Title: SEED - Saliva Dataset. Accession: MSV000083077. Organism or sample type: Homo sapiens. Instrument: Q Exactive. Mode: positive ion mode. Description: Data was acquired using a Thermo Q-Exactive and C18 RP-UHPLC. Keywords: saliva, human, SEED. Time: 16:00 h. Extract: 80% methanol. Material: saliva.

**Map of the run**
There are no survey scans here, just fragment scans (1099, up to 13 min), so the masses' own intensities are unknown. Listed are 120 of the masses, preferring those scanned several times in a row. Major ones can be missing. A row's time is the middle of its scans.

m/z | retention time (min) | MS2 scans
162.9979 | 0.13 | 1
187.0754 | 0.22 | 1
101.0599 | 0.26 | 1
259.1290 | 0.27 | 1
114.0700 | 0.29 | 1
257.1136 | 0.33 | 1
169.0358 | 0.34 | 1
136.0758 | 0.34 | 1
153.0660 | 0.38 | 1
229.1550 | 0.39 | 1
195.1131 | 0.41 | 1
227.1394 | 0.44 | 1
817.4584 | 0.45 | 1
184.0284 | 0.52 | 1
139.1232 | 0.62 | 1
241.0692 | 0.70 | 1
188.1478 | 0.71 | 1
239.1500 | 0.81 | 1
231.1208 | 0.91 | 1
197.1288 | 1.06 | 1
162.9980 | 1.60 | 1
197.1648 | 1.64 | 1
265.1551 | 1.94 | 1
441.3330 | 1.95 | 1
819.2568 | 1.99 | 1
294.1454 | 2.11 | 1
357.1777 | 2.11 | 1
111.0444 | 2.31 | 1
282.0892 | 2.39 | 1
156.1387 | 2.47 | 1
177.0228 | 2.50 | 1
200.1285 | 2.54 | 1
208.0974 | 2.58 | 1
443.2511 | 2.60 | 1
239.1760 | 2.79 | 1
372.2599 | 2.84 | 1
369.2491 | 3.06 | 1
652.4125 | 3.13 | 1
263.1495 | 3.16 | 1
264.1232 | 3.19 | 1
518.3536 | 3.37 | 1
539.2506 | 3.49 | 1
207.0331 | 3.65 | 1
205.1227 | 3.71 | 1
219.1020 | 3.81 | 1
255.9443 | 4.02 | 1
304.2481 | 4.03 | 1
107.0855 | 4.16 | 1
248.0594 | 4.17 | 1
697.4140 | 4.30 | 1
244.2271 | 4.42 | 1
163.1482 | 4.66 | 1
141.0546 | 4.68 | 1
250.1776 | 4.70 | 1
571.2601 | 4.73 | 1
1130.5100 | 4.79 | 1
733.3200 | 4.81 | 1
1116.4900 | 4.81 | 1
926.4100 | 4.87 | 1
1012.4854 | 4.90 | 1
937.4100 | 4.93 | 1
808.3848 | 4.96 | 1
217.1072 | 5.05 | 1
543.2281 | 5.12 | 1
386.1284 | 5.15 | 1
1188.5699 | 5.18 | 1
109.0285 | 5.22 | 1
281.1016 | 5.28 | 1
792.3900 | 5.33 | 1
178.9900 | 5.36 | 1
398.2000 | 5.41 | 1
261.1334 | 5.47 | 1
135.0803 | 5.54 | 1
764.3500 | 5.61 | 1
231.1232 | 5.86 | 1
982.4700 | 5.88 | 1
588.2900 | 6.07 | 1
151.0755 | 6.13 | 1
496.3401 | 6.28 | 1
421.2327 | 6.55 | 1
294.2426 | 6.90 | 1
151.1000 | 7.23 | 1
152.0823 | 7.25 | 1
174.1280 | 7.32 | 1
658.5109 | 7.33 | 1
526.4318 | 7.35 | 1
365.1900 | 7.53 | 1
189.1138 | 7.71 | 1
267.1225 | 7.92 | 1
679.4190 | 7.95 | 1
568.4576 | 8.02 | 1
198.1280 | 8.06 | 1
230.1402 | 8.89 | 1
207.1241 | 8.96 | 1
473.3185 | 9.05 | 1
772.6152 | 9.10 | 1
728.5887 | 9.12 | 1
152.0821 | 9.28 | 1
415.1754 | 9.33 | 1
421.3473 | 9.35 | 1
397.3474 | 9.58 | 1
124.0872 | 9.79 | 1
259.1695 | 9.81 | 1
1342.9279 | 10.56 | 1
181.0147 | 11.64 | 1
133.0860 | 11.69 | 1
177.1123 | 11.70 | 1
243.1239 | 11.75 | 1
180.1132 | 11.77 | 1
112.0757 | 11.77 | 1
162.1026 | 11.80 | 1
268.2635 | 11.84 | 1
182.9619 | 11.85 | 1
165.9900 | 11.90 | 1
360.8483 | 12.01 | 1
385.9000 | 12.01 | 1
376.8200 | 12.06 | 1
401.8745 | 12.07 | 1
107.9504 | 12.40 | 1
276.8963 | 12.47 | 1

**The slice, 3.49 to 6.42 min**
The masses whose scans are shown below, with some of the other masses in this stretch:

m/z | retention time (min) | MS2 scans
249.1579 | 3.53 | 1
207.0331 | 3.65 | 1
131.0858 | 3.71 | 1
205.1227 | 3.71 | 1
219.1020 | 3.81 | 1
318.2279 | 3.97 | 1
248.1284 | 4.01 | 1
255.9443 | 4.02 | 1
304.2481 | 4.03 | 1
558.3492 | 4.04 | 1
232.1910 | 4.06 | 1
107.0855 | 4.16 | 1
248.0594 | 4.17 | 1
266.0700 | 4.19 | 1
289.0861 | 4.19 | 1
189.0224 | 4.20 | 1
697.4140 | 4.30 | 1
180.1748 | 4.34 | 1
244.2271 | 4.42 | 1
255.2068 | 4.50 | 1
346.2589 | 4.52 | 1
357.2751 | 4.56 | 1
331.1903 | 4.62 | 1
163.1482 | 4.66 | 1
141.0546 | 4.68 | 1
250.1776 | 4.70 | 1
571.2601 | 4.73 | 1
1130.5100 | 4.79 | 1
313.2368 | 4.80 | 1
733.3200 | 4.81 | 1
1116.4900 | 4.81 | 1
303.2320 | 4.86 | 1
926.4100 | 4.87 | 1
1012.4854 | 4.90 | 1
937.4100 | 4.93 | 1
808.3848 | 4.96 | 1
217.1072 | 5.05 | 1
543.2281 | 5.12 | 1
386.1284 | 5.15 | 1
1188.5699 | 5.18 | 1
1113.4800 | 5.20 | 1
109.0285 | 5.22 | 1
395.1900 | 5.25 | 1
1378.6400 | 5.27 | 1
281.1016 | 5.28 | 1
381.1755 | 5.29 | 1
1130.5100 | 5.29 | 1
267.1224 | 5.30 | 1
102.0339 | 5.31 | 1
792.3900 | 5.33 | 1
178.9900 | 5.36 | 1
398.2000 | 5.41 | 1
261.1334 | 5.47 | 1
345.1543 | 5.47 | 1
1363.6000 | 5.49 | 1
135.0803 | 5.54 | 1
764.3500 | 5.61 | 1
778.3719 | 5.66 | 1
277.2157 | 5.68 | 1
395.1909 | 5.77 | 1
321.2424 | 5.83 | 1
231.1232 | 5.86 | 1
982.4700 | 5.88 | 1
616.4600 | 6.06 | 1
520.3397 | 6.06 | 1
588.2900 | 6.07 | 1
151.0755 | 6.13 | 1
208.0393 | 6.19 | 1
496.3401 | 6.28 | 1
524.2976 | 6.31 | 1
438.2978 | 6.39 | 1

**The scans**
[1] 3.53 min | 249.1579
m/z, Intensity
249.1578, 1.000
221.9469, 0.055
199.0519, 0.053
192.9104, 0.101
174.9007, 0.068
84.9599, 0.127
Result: The ion is C12H22N2NaO2+. This ion alone may not settle the call.

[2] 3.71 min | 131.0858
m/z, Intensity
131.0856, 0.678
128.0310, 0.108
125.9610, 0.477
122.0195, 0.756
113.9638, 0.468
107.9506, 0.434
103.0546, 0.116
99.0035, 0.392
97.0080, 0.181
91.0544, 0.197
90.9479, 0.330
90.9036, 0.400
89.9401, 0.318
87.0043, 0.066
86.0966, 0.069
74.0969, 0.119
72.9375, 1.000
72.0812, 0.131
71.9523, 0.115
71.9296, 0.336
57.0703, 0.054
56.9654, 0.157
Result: Best ion formula, uncertain: C10H11+. Much of the strong signal is not assigned to this ion.

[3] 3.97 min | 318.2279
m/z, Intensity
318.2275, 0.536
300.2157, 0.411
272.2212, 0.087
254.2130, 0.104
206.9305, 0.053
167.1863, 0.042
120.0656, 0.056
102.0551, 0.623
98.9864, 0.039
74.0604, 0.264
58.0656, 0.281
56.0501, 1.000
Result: C16H32NO5+; most likely C16H31NO5 as [M+H]+. No structure assigned.
Annotated peaks:
- 56.0501: C3H6N+
- 58.0656: C3H8N+
- 74.0604: C3H8NO+
- 102.0551: C4H8NO2+
- 120.0656: C4H10NO3+
- 318.2275: C16H32NO5+ (precursor)

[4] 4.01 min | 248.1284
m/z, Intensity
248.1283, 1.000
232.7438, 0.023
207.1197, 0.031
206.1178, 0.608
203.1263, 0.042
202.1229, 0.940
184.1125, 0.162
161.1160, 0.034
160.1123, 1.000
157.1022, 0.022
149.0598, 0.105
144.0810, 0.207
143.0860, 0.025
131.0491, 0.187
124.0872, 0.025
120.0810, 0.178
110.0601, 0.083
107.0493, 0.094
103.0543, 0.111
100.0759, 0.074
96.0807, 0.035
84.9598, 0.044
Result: C14H18NO3+; most likely C14H17NO3 as [M+H]+. No structure assigned.
Ranked candidates for C14H17NO3 [M+H]+:
- 2-(4-oxopent-2-en-2-ylamino)-3-phenylpropanoic acid, CC(=O)C=C(C)NC(Cc1ccccc1)C(=O)O: 0.44
- not listed: 0.56
Annotated peaks:
- 100.0759: C5H10NO+
- 103.0543: C8H7+
- 107.0493: C7H7O+
- 110.0601: C6H8NO+
- 120.0810: C8H10N+
- 131.0491: C9H7O+
- 144.0810: C10H10N+
- 149.0598: C9H9O2+ (C5H9NO lost)
- 160.1123: C11H14N+ (C3H4O3 lost)
- 184.1125: C13H14N+ (CH2O2 + H2O lost)
- 202.1229: C13H16NO+ (CH2O2 lost)
- 206.1178: C12H16NO2+ (C2H2O lost)
- 248.1283: C14H18NO3+ (precursor)

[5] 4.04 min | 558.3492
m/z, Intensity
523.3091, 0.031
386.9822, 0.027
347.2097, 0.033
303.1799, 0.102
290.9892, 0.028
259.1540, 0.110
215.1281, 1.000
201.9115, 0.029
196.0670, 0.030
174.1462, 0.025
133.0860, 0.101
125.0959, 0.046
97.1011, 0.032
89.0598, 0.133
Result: C25H52NO12+; most likely C25H48O12 as [M+NH4]+. No structure assigned.
Ranked candidates for C25H48O12 [M+NH4]+:
- O=C(O)CCCCCCCC(=O)OCCOCCOCCOCCOCCOCCOCCOCCO (in silico): 0.13
- O=C(CCCCCCCC(=O)OCCOCCOCCOCCO)OCCOCCOCCOCCO (in silico): 0.09
- not listed: 0.78
Annotated peaks:
- 89.0598: C4H9O2+
- 125.0959: C8H13O+
- 133.0860: C6H13O3+
- 215.1281: C11H19O4+
- 259.1540: C13H23O5+
- 303.1799: C15H27O6+

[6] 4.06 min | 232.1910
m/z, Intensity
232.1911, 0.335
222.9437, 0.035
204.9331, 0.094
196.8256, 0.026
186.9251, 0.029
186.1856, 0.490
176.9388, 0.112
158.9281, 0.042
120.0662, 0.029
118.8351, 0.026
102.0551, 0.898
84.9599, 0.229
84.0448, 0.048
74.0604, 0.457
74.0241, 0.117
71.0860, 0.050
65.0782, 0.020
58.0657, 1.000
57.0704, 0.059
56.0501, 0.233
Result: C12H26NO3+; most likely C12H25NO3 as [M+H]+. No structure assigned. Likely class: Carboxylic acids and derivatives.
Ranked candidates for C12H25NO3 [M+H]+:
- 2-amino-4-octoxybutanoic acid, CCCCCCCCOCCC(N)C(=O)O: 0.41
- not listed: 0.59
Annotated peaks:
- 56.0501: C3H6N+
- 57.0704: C4H9+
- 58.0657: C3H8N+
- 71.0860: C5H11+
- 74.0241: C2H4NO2+
- 74.0604: C3H8NO+
- 84.0448: C4H6NO+
- 102.0551: C4H8NO2+
- 186.1856: C11H24NO+ (CH2O2 lost)
- 232.1911: C12H26NO3+ (precursor)

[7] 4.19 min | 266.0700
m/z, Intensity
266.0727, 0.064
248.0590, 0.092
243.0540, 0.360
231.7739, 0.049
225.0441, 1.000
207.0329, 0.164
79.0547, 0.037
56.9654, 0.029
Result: Likely siloxane background ion.

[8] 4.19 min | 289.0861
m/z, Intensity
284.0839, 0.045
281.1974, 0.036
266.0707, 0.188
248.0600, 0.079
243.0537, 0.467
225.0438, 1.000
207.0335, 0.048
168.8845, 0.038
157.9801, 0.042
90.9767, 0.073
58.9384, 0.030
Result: Likely siloxane background ion.

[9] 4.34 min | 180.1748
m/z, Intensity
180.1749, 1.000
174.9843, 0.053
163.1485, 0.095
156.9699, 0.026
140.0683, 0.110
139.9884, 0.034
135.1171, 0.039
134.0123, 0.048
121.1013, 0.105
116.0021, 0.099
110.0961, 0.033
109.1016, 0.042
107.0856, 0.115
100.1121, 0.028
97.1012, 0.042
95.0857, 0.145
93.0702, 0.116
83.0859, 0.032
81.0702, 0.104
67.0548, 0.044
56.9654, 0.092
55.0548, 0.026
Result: The ion is C12H22N+. May be an in-source fragment.
Annotated peaks:
- 55.0548: C4H7+
- 67.0548: C5H7+
- 81.0702: C6H9+ (C6H13N lost)
- 83.0859: C6H11+ (C6H11N lost)
- 93.0702: C7H9+ (C5H13N lost)
- 95.0857: C7H11+ (C5H11N lost)
- 97.1012: C7H13+ (C5H9N lost)
- 100.1121: C6H14N+ (C6H8 lost)
- 107.0856: C8H11+ (C4H11N lost)
- 109.1016: C8H13+ (C4H9N lost)
- 110.0961: C7H12N+ (C5H10 lost)
- 121.1013: C9H13+ (C3H9N lost)
- 135.1171: C10H15+ (C2H7N lost)
- 163.1485: C12H19+ (NH3 lost)
- 180.1749: C12H22N+ (precursor)

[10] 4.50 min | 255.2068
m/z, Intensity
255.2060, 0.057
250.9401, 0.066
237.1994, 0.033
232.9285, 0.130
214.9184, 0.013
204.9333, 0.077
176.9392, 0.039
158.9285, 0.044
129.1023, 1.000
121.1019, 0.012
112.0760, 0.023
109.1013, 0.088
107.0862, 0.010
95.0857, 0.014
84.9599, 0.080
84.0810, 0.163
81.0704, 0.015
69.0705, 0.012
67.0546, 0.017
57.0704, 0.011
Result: The ion is C14H27N2O2+.
Annotated peaks:
- 84.0810: C5H10N+
- 109.1013: C8H13+
- 129.1023: C6H13N2O+
- 255.2060: C14H27N2O2+ (precursor)

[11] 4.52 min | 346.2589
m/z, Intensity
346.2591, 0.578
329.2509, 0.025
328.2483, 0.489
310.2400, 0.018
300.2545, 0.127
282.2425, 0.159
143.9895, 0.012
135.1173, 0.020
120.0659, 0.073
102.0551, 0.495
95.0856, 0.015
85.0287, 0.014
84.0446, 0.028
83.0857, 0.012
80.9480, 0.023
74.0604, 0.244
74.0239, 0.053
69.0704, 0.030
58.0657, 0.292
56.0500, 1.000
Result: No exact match. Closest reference: 3-hydroxytetradecanoyl L-2-aminoadipic acid, CCCCCCCCCCCC(O)CC(=O)NC(CCCC(=O)O)C(=O)O ([M+H]+ 388.2694), shifted by -42.0106 (-C2H2O). Ion C18H36NO5+, neutral C18H35NO5. The link is tentative.
Annotated peaks:
- 56.0500: C3H6N+
- 69.0704: C5H9+
- 74.0604: C3H8NO+
- 83.0857: C6H11+
- 95.0856: C7H11+
- 102.0551: C4H8NO2+
- 120.0659: C4H10NO3+
- 135.1173: C10H15+
- 282.2425: C17H32NO2+ (CH2O2 + H2O lost)
- 300.2545: C17H34NO3+ (CH2O2 lost)
- 328.2483: C18H34NO4+ (H2O lost)
- 346.2591: C18H36NO5+ (precursor)

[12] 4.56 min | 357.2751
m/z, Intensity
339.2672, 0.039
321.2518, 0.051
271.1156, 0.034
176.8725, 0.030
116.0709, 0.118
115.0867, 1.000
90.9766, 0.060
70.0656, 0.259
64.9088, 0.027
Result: C19H37N2O4+; most likely C19H36N2O4 as [M+H]+. No structure assigned.
Annotated peaks:
- 70.0656: C4H8N+
- 115.0867: C5H11N2O+
- 116.0709: C5H10NO2+

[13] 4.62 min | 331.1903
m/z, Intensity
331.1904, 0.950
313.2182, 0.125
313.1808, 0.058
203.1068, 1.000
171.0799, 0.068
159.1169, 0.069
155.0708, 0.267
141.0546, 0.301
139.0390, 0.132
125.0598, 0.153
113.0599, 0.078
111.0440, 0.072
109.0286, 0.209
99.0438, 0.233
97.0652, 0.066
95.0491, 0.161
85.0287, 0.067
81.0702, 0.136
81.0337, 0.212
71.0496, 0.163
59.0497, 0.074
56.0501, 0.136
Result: The ion is C20H27O4+.
Annotated peaks:
- 59.0497: C3H7O+
- 71.0496: C4H7O+
- 81.0337: C5H5O+
- 81.0702: C6H9+
- 85.0287: C4H5O2+
- 95.0491: C6H7O+
- 97.0652: C6H9O+
- 99.0438: C5H7O2+
- 109.0286: C6H5O2+
- 111.0440: C6H7O2+
- 113.0599: C6H9O2+
- 125.0598: C7H9O2+
- 139.0390: C7H7O3+
- 141.0546: C7H9O3+
- 155.0708: C8H11O3+
- 159.1169: C12H15+
- 171.0799: C12H11O+
- 203.1068: C13H15O2+
- 313.1808: C20H25O3+ (H2O lost)
- 331.1904: C20H27O4+ (precursor)

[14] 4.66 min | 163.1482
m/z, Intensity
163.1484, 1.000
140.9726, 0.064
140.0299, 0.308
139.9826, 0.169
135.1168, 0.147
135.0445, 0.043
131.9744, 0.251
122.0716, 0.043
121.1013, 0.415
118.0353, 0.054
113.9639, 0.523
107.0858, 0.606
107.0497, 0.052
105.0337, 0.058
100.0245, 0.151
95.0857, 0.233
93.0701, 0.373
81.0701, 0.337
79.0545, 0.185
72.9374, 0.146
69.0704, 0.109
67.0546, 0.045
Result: The ion is C12H19+.
Annotated peaks:
- 67.0546: C5H7+ (C7H12 lost)
- 69.0704: C5H9+ (C7H10 lost)
- 79.0545: C6H7+ (C6H12 lost)
- 81.0701: C6H9+ (C6H10 lost)
- 93.0701: C7H9+ (C5H10 lost)
- 95.0857: C7H11+ (C5H8 lost)
- 107.0858: C8H11+ (C4H8 lost)
- 121.1013: C9H13+ (C3H6 lost)
- 135.1168: C10H15+ (C2H4 lost)
- 163.1484: C12H19+ (precursor)

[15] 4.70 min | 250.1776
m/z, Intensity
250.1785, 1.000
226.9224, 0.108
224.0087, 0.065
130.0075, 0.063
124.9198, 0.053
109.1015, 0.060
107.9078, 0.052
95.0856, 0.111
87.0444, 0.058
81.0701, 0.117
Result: The ion is C13H25NNaO2+. This ion alone may not settle the call.
Annotated peaks:
- 81.0701: C6H9+
- 87.0444: C4H7O2+
- 95.0856: C7H11+
- 109.1015: C8H13+
- 250.1785: C13H25NNaO2+ (precursor)

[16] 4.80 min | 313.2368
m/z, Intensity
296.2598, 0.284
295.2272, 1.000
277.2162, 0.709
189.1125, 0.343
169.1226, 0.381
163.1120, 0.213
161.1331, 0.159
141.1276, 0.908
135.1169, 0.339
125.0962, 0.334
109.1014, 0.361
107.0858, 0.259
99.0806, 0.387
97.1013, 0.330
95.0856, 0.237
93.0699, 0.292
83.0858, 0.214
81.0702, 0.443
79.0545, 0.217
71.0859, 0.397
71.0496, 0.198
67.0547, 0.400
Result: Level 3: related to FA 18:3;O, with +H2O (+18.0106 Da). Ion formula C18H33O4+. The formula is firmer than the structure.
Annotated peaks:
- 67.0547: C5H7+
- 71.0496: C4H7O+
- 71.0859: C5H11+
- 79.0545: C6H7+
- 81.0702: C6H9+
- 83.0858: C6H11+
- 93.0699: C7H9+
- 95.0856: C7H11+
- 97.1013: C7H13+
- 99.0806: C6H11O+
- 107.0858: C8H11+
- 109.1014: C8H13+
- 125.0962: C8H13O+
- 135.1169: C10H15+
- 141.1276: C9H17O+
- 161.1331: C12H17+
- 163.1120: C11H15O+
- 169.1226: C10H17O2+
- 277.2162: C18H29O2+ (2 H2O lost)
- 295.2272: C18H31O3+ (H2O lost)

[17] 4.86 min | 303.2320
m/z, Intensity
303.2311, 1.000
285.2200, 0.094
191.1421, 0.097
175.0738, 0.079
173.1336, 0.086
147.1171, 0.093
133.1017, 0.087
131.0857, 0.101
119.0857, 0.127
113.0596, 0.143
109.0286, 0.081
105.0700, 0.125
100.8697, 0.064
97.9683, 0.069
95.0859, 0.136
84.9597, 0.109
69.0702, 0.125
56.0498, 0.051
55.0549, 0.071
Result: The ion is C20H31O2+.
Annotated peaks:
- 55.0549: C4H7+
- 69.0702: C5H9+
- 95.0859: C7H11+
- 105.0700: C8H9+
- 109.0286: C6H5O2+
- 113.0596: C6H9O2+
- 119.0857: C9H11+
- 131.0857: C10H11+
- 133.1017: C10H13+
- 147.1171: C11H15+
- 173.1336: C13H17+
- 303.2311: C20H31O2+ (precursor)

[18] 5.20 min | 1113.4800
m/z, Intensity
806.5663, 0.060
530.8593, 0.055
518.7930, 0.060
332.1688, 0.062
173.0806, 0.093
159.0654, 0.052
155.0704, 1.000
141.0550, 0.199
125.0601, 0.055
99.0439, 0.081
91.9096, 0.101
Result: The ion is C46H81O30+. This ion alone may not settle the call.
Annotated peaks:
- 99.0439: C5H7O2+
- 125.0601: C7H9O2+
- 141.0550: C7H9O3+
- 155.0704: C8H11O3+
- 159.0654: C7H11O4+
- 173.0806: C8H13O4+

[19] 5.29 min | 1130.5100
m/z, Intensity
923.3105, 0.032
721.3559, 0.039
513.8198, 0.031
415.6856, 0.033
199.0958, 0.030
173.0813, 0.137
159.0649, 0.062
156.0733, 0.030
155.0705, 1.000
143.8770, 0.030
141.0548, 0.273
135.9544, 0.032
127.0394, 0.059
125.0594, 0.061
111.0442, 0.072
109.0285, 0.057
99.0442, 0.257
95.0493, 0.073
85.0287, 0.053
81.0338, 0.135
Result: The ion is C46H84NO30+. This ion alone may not settle the call.
Annotated peaks:
- 81.0338: C5H5O+
- 85.0287: C4H5O2+
- 95.0493: C6H7O+
- 99.0442: C5H7O2+
- 109.0285: C6H5O2+
- 111.0442: C6H7O2+
- 125.0594: C7H9O2+
- 127.0394: C6H7O3+
- 141.0548: C7H9O3+
- 155.0705: C8H11O3+
- 159.0649: C7H11O4+
- 173.0813: C8H13O4+

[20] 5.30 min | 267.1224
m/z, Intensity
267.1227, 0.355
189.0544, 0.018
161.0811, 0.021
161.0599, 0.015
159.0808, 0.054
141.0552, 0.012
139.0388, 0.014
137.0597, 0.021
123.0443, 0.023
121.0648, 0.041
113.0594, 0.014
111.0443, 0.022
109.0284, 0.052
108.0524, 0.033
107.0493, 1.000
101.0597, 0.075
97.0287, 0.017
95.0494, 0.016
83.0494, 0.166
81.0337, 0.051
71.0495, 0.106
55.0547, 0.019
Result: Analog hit: Phomopsolid B | CC=C(C)C(=O)OC1C=CC(=O)OC1C=CC(O)C(C)O | [M+H-H2O]+ | delta -12.0000 | -C. Ion formula C14H19O5+. The formula is firmer than the structure.
Annotated peaks:
- 55.0547: C4H7+
- 71.0495: C4H7O+
- 83.0494: C5H7O+
- 95.0494: C6H7O+
- 97.0287: C5H5O2+
- 101.0597: C5H9O2+
- 107.0493: C7H7O+
- 121.0648: C8H9O+
- 137.0597: C8H9O2+
- 161.0599: C10H9O2+
- 267.1227: C14H19O5+ (precursor)

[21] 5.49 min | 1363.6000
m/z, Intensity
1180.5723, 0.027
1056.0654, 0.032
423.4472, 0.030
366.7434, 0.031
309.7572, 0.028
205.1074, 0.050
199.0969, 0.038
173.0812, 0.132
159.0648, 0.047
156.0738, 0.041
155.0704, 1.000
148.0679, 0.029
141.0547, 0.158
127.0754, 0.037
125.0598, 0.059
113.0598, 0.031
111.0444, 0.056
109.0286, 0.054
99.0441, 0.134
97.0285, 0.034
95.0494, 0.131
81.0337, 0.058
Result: Low-mass fragments fit 173.0812 C8H13O4+, 155.0704 C8H11O3+, 141.0547 C7H9O3+, 125.0598 C7H9O2+, 111.0444 C6H7O2+, 109.0286 C6H5O2+, 99.0441 C5H7O2+, 95.0494 C6H7O+, 81.0337 C5H5O+.

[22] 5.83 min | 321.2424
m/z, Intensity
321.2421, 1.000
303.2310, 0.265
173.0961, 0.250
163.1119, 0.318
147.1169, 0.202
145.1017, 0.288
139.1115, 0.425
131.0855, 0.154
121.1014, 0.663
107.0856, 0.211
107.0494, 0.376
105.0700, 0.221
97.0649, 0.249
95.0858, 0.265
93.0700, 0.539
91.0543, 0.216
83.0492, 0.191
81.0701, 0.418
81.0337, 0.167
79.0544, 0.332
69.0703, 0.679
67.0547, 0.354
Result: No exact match. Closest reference: FA 20:4 ([M+H]+ 305.2475), shifted by +15.9949 (+O). So [M+H]+ of C20H32O3. Treat the relationship as a lead only.
Annotated peaks:
- 67.0547: C5H7+
- 69.0703: C5H9+
- 79.0544: C6H7+
- 81.0701: C6H9+
- 83.0492: C5H7O+
- 91.0543: C7H7+
- 93.0700: C7H9+
- 95.0858: C7H11+
- 97.0649: C6H9O+
- 105.0700: C8H9+
- 107.0494: C7H7O+
- 107.0856: C8H11+
- 121.1014: C9H13+
- 131.0855: C10H11+
- 139.1115: C9H15O+
- 145.1017: C11H13+
- 147.1169: C11H15+
- 163.1119: C11H15O+
- 173.0961: C12H13O+
- 321.2421: C20H33O3+ (precursor)

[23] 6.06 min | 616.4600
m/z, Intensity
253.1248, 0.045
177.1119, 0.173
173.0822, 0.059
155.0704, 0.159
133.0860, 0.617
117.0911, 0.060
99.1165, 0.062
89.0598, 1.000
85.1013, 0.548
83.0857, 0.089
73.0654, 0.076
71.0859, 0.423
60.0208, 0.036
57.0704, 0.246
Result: Low-mass fragments fit 173.0822 C9H9N4+, 155.0704 C8H11O3+, 133.0860 C6H13O3+, 117.0911 C6H13O2+, 99.1165 C7H15+, 89.0598 C4H9O2+, 85.1013 C6H13+, 83.0857 C6H11+, 73.0654 C4H9O+, 71.0859 C5H11+, 57.0704 C4H9+.

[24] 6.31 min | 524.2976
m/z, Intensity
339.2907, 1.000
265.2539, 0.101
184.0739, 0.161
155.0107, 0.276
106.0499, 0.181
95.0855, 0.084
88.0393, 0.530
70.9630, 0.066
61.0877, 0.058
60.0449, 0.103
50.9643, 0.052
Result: Tentatively the lipid LPS 18:1 (C24H46NO9P, [M+H]+).
Annotated peaks:
- 60.0449: C2H6NO+
- 88.0393: C3H6NO2+
- 95.0855: C7H11+
- 106.0499: C3H8NO3+
- 155.0107: C3H8O5P+
- 184.0739: C5H15NO4P+
- 265.2539: C18H33O+
- 339.2907: C21H39O3+

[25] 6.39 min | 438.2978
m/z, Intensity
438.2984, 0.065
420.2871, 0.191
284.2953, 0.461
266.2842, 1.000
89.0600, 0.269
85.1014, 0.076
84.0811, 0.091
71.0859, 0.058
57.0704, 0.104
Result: C21H44NO6P, [M+H]+: LPE O-16:1 or an isomer (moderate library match). Double-bond position and branching are not determined.
Annotated peaks:
- 84.0811: C5H10N+
- 266.2842: C18H36N+
- 284.2953: C18H38NO+
- 438.2984: C21H45NO6P+ (precursor)

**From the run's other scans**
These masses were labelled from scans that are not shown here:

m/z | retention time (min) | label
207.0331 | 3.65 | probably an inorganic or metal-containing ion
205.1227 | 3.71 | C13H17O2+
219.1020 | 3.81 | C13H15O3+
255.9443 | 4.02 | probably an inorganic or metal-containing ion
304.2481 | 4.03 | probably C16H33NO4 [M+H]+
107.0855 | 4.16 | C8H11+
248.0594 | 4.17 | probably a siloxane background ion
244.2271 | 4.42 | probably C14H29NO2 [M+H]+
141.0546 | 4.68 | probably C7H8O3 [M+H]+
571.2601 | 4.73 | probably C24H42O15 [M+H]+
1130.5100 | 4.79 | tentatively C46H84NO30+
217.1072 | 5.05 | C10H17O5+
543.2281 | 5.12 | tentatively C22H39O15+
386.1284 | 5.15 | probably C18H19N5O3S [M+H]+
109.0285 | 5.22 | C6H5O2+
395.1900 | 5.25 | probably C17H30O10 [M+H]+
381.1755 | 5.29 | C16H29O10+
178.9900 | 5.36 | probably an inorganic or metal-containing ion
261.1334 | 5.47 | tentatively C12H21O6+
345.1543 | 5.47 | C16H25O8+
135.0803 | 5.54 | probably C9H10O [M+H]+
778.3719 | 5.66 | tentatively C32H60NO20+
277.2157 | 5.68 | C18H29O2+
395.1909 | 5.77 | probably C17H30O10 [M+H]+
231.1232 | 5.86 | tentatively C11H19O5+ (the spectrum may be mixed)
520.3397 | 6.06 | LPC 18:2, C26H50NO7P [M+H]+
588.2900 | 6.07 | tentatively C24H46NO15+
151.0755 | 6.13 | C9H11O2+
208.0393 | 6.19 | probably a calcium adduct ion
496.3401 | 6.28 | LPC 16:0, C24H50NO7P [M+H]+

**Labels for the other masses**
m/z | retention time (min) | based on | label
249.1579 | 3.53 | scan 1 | probably C12H22N2NaO2+
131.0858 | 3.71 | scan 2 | tentatively C10H11+ (the spectrum may be mixed)
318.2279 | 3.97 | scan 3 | probably C16H31NO5 [M+H]+
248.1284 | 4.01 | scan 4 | probably C14H17NO3 [M+H]+
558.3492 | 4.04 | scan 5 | probably C25H48O12 [M+NH4]+
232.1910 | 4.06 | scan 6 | probably C12H25NO3 [M+H]+
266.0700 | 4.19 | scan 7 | probably a siloxane background ion
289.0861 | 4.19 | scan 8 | probably a siloxane background ion
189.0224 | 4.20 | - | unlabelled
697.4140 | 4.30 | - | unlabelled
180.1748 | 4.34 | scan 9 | C12H22N+
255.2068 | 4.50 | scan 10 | C14H27N2O2+
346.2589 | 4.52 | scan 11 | probably C18H35NO5 [M+H]+
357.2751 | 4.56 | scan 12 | probably C19H36N2O4 [M+H]+
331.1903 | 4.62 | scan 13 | C20H27O4+
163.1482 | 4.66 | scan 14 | C12H19+
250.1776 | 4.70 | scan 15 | probably C13H25NNaO2+
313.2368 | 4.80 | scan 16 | C18H33O4+
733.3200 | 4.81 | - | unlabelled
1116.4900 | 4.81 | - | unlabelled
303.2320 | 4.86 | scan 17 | C20H31O2+
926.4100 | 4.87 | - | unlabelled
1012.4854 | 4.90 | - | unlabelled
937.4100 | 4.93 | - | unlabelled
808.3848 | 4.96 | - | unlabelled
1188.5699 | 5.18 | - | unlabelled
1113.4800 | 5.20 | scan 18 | probably C46H81O30+
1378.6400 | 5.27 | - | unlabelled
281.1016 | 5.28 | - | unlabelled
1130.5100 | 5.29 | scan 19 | probably C46H84NO30+
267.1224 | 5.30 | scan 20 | C14H19O5+
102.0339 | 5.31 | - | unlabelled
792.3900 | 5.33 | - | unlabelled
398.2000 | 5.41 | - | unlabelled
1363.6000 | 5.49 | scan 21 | unlabelled
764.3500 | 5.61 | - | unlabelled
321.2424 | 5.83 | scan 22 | probably C20H32O3 [M+H]+
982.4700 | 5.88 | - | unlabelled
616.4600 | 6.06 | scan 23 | unlabelled
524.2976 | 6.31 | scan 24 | tentatively LPS 18:1, C24H46NO9P [M+H]+
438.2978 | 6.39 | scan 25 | tentatively LPE O-16:1 or an isomer, C21H44NO6P [M+H]+